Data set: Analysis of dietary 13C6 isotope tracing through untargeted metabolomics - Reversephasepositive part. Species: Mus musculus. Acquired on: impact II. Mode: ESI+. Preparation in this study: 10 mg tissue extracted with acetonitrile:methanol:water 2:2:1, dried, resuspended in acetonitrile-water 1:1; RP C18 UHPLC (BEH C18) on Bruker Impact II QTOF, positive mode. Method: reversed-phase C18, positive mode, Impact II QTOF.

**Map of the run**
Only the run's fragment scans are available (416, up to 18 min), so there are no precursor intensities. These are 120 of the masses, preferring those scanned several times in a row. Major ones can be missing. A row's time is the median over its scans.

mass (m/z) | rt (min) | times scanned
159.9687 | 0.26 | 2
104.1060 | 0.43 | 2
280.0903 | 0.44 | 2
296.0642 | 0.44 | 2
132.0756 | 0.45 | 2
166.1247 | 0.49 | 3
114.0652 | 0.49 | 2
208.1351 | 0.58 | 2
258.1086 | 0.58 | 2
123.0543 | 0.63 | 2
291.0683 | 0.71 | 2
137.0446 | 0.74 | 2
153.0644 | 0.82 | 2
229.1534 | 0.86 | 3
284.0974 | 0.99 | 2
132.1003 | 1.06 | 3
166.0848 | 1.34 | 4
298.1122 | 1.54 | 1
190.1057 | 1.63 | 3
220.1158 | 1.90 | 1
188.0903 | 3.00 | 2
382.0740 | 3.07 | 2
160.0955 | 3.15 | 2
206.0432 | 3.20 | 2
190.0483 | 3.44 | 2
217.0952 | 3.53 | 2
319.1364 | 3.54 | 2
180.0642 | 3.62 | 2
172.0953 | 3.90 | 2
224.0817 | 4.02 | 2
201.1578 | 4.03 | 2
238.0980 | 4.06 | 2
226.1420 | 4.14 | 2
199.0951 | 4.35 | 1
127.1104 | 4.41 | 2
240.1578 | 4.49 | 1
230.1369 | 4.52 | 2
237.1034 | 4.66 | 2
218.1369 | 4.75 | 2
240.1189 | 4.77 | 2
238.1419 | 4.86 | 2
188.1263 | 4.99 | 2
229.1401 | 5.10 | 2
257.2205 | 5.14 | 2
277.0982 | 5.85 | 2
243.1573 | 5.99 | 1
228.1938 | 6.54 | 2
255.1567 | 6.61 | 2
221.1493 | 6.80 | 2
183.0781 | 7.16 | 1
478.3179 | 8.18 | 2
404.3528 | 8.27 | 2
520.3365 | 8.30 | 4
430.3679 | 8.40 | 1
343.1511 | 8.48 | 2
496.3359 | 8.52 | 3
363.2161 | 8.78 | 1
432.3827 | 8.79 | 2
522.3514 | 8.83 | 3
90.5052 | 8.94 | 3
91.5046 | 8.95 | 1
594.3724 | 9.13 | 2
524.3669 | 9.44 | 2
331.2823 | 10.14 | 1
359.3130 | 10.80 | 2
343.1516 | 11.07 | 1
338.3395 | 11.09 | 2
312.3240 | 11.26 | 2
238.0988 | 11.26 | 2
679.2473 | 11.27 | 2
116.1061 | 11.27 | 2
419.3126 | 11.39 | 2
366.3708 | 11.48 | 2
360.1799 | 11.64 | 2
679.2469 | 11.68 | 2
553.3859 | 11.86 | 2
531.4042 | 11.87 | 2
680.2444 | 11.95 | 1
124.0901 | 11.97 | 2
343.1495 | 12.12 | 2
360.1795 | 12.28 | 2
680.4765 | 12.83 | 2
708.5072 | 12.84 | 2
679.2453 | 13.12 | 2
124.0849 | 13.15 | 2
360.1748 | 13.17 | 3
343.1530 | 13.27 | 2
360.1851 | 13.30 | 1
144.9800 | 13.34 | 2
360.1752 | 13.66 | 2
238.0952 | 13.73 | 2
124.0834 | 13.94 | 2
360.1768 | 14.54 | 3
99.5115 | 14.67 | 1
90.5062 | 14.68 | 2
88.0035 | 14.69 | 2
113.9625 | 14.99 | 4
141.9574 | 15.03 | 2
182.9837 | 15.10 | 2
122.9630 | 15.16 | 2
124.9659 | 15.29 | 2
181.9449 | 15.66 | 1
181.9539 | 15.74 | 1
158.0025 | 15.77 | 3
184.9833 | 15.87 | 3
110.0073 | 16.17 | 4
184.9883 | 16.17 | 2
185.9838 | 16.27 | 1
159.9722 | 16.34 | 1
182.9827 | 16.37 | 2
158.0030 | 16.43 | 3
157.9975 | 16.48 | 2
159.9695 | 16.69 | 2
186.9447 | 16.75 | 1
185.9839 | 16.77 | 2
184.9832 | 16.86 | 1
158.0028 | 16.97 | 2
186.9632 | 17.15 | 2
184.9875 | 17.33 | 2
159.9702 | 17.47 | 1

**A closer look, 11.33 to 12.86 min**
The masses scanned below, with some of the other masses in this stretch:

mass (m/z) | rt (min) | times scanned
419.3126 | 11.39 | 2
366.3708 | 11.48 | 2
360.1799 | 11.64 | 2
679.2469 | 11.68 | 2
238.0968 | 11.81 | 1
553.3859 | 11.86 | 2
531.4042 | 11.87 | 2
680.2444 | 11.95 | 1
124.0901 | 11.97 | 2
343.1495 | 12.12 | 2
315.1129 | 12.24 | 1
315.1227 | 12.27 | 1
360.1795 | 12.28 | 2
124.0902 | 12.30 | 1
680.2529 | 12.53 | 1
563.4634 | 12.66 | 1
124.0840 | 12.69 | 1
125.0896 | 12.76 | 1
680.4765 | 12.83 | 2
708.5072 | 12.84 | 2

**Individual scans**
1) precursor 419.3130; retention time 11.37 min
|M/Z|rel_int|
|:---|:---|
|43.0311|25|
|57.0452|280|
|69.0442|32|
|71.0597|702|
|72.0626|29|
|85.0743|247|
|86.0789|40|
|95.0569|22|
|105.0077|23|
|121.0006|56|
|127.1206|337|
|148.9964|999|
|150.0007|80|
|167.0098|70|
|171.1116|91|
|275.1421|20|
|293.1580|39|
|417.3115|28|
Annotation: Ion formula C26H43O4+; adduct and structure open. A better scan would help confirm this. Some main peaks are unassigned, so the spectrum may be mixed.

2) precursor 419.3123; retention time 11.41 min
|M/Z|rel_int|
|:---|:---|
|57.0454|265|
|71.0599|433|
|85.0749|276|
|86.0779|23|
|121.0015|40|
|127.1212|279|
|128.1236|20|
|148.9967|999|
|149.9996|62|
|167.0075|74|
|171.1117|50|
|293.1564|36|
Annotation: Ion formula C26H43O4+; adduct and structure open. A better scan would help confirm this. Some main peaks are unassigned, so the spectrum may be mixed.

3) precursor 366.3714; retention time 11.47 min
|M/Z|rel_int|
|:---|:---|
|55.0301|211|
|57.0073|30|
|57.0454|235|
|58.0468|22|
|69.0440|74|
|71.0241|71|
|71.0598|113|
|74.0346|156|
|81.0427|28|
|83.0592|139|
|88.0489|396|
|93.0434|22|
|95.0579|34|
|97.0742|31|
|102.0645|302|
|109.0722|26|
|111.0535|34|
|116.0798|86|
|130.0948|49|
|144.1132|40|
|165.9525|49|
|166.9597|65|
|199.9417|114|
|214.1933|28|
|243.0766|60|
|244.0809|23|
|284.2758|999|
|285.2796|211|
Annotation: Best ion formula, uncertain: C24H48NO+. A better scan would help confirm this.

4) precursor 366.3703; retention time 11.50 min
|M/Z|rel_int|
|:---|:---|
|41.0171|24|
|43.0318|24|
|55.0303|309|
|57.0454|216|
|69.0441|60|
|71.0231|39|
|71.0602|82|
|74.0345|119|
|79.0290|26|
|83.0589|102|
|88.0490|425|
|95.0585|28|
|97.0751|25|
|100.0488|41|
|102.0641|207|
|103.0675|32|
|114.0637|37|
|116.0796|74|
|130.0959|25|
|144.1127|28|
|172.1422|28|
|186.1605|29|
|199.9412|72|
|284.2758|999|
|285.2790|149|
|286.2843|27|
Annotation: Not annotated.

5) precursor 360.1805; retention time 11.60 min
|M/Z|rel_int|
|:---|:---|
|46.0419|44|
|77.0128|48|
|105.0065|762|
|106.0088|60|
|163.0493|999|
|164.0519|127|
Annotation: Best ion formula, uncertain: C20H26NO5+. A better scan would help confirm this. Some main peaks are unassigned, so the spectrum may be mixed.

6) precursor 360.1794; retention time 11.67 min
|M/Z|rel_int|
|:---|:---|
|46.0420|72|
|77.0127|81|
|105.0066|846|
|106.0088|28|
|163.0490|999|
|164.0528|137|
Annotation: Best ion formula, uncertain: C20H26NO5+. A better scan would help confirm this.

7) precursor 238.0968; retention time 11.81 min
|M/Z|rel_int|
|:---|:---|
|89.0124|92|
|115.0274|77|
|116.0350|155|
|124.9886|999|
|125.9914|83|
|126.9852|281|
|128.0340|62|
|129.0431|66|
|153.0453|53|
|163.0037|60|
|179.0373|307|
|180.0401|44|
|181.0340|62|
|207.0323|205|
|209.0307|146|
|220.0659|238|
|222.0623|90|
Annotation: Best ion formula, uncertain: C13H17ClNO+. A better scan would help confirm this. Some main peaks are unassigned, so the spectrum may be mixed.

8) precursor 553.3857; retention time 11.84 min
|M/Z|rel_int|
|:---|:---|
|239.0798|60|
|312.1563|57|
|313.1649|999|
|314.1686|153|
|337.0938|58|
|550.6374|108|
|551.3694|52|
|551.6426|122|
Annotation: Best ion formula, uncertain: C30H58NaO5S+. A better scan would help confirm this.

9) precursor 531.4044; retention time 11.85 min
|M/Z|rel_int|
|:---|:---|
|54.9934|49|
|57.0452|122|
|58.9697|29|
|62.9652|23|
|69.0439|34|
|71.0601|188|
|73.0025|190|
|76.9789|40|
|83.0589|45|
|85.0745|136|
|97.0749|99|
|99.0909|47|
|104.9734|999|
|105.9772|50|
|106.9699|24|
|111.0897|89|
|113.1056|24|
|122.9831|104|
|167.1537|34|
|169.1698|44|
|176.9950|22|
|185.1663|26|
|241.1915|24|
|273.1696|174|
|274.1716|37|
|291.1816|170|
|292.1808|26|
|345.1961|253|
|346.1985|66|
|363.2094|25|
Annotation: Ion formula C30H59O5S+; adduct and structure open. A better scan would help confirm this. Some main peaks are unassigned, so the spectrum may be mixed.

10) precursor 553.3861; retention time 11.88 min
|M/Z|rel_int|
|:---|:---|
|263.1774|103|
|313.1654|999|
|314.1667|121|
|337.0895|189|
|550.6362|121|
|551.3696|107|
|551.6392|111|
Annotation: Best ion formula, uncertain: C30H58NaO5S+. A better scan would help confirm this.

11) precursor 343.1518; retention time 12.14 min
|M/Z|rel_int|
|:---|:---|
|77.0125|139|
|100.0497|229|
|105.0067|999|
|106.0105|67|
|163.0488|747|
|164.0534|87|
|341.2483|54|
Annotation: Ion formula C20H23O5+; adduct and structure open. A better scan would help confirm this. Some main peaks are unassigned, so the spectrum may be mixed.

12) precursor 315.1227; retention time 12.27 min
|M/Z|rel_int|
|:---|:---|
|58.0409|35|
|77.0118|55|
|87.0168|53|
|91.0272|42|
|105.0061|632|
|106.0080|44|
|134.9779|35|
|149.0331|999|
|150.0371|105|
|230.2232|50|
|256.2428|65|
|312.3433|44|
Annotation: Best ion formula, uncertain: C18H19O5+. A better scan would help confirm this. Some main peaks are unassigned, so the spectrum may be mixed.

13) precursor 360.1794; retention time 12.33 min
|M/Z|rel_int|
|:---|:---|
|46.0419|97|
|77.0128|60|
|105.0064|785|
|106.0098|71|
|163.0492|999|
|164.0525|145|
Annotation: Best ion formula, uncertain: C20H26NO5+. A better scan would help confirm this. Some main peaks are unassigned, so the spectrum may be mixed.

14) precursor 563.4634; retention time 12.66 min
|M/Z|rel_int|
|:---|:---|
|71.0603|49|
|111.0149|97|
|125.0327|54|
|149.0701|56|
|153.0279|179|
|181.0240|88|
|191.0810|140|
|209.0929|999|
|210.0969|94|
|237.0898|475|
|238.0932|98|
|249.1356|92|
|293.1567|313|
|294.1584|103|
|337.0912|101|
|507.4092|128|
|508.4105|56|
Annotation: Ion formula C35H63O5+; adduct and structure open. A better scan would help confirm this. Some main peaks are unassigned, so the spectrum may be mixed.

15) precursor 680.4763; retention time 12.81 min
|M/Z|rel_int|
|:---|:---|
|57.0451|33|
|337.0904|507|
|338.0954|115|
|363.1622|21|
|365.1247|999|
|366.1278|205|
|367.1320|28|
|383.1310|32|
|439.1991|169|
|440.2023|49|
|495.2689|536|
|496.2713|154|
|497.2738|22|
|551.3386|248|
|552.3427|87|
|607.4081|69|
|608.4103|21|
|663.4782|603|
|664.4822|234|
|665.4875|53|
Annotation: Best ion formula, uncertain: C42H67NO4P+. A better scan would help confirm this.

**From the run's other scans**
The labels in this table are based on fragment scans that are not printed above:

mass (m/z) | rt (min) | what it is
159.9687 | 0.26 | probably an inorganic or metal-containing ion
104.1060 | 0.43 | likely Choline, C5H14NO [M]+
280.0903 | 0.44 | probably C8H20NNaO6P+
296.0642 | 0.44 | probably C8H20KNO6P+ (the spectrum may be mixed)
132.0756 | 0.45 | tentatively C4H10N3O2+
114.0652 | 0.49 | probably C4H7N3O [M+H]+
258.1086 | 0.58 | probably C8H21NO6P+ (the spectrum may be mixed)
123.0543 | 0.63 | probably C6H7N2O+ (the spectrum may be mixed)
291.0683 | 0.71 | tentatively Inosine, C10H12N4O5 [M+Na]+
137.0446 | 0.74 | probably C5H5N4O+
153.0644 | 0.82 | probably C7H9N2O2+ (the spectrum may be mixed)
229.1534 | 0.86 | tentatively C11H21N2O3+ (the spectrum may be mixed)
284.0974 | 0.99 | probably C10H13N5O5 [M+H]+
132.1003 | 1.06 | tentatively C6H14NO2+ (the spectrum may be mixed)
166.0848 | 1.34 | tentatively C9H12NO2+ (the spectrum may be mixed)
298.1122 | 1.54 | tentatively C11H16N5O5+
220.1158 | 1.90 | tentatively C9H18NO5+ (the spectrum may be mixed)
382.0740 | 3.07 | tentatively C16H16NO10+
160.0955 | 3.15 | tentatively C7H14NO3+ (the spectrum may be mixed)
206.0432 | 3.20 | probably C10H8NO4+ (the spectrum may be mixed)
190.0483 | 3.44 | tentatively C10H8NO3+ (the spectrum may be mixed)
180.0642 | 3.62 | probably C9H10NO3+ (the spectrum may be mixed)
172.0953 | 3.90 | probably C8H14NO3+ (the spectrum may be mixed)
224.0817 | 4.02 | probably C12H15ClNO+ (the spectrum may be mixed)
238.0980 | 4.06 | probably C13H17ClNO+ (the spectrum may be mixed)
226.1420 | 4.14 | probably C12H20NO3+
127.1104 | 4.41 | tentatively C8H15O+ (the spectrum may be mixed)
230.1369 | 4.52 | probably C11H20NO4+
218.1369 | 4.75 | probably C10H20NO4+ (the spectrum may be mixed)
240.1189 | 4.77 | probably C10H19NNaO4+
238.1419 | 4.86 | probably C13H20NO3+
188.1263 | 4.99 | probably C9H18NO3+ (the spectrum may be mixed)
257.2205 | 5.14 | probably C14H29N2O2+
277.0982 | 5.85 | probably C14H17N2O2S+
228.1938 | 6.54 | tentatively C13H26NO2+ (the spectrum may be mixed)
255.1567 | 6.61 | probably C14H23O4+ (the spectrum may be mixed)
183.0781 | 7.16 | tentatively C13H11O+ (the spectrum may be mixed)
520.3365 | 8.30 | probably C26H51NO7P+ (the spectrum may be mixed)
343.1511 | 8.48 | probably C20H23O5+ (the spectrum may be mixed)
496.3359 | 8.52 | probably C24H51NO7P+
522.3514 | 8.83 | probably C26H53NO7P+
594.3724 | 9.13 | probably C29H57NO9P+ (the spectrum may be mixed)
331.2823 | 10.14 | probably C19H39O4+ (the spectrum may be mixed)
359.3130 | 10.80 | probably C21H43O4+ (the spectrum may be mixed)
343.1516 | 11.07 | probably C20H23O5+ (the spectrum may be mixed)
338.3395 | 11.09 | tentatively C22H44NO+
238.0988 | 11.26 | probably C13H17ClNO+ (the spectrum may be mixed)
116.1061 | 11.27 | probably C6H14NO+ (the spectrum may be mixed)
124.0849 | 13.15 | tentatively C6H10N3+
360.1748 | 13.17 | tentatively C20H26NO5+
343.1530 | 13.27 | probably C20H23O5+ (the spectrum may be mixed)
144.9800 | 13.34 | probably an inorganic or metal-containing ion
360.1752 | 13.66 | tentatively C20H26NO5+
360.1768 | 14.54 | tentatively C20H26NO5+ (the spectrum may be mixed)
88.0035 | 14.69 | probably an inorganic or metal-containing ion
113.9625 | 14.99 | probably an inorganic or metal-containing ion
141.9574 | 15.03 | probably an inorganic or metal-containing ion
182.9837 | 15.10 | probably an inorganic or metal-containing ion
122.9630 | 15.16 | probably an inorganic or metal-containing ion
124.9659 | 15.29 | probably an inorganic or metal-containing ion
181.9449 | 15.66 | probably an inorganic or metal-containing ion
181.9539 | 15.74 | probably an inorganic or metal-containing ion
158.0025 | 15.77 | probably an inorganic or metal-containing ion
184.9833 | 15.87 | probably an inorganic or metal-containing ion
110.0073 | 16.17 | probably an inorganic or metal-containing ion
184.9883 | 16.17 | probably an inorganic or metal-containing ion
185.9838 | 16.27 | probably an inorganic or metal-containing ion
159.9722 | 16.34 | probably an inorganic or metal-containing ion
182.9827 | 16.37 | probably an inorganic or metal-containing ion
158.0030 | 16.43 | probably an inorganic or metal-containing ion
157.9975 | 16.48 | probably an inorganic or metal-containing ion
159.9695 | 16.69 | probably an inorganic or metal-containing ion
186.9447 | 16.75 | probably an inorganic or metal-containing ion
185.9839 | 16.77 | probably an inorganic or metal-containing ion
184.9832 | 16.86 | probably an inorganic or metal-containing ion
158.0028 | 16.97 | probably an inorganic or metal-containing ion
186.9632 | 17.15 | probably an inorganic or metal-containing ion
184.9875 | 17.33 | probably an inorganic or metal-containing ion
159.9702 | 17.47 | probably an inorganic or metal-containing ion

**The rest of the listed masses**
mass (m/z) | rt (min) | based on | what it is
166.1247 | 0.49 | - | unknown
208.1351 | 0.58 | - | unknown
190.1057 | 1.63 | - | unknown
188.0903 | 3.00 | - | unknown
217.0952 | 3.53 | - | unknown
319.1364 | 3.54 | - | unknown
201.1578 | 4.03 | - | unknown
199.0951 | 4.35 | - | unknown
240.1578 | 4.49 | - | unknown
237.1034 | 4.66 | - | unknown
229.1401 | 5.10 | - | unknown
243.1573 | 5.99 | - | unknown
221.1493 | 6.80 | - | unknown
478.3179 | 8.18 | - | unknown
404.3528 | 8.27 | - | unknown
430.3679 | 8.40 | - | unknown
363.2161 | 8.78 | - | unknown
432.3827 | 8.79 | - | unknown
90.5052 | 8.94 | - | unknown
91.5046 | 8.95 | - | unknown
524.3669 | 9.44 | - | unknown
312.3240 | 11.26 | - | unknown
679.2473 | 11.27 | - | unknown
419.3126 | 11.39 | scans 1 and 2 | probably C26H43O4+ (the spectrum may be mixed)
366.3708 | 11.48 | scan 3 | tentatively C24H48NO+
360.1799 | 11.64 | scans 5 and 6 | tentatively C20H26NO5+ (the spectrum may be mixed)
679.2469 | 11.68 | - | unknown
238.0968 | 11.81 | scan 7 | tentatively C13H17ClNO+ (the spectrum may be mixed)
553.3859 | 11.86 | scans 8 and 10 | tentatively C30H58NaO5S+
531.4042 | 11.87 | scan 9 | probably C30H59O5S+ (the spectrum may be mixed)
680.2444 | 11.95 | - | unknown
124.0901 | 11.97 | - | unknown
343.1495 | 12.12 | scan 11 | probably C20H23O5+ (the spectrum may be mixed)
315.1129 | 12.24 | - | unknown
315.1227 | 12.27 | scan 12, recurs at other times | tentatively C18H19O5+ (the spectrum may be mixed) (perhaps background, or a peak's tail)
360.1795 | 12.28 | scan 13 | tentatively C20H26NO5+ (the spectrum may be mixed)
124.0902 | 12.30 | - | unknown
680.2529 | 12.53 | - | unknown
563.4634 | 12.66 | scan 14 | probably C35H63O5+ (the spectrum may be mixed)
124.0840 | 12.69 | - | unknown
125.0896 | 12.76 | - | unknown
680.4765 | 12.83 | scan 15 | tentatively C42H67NO4P+
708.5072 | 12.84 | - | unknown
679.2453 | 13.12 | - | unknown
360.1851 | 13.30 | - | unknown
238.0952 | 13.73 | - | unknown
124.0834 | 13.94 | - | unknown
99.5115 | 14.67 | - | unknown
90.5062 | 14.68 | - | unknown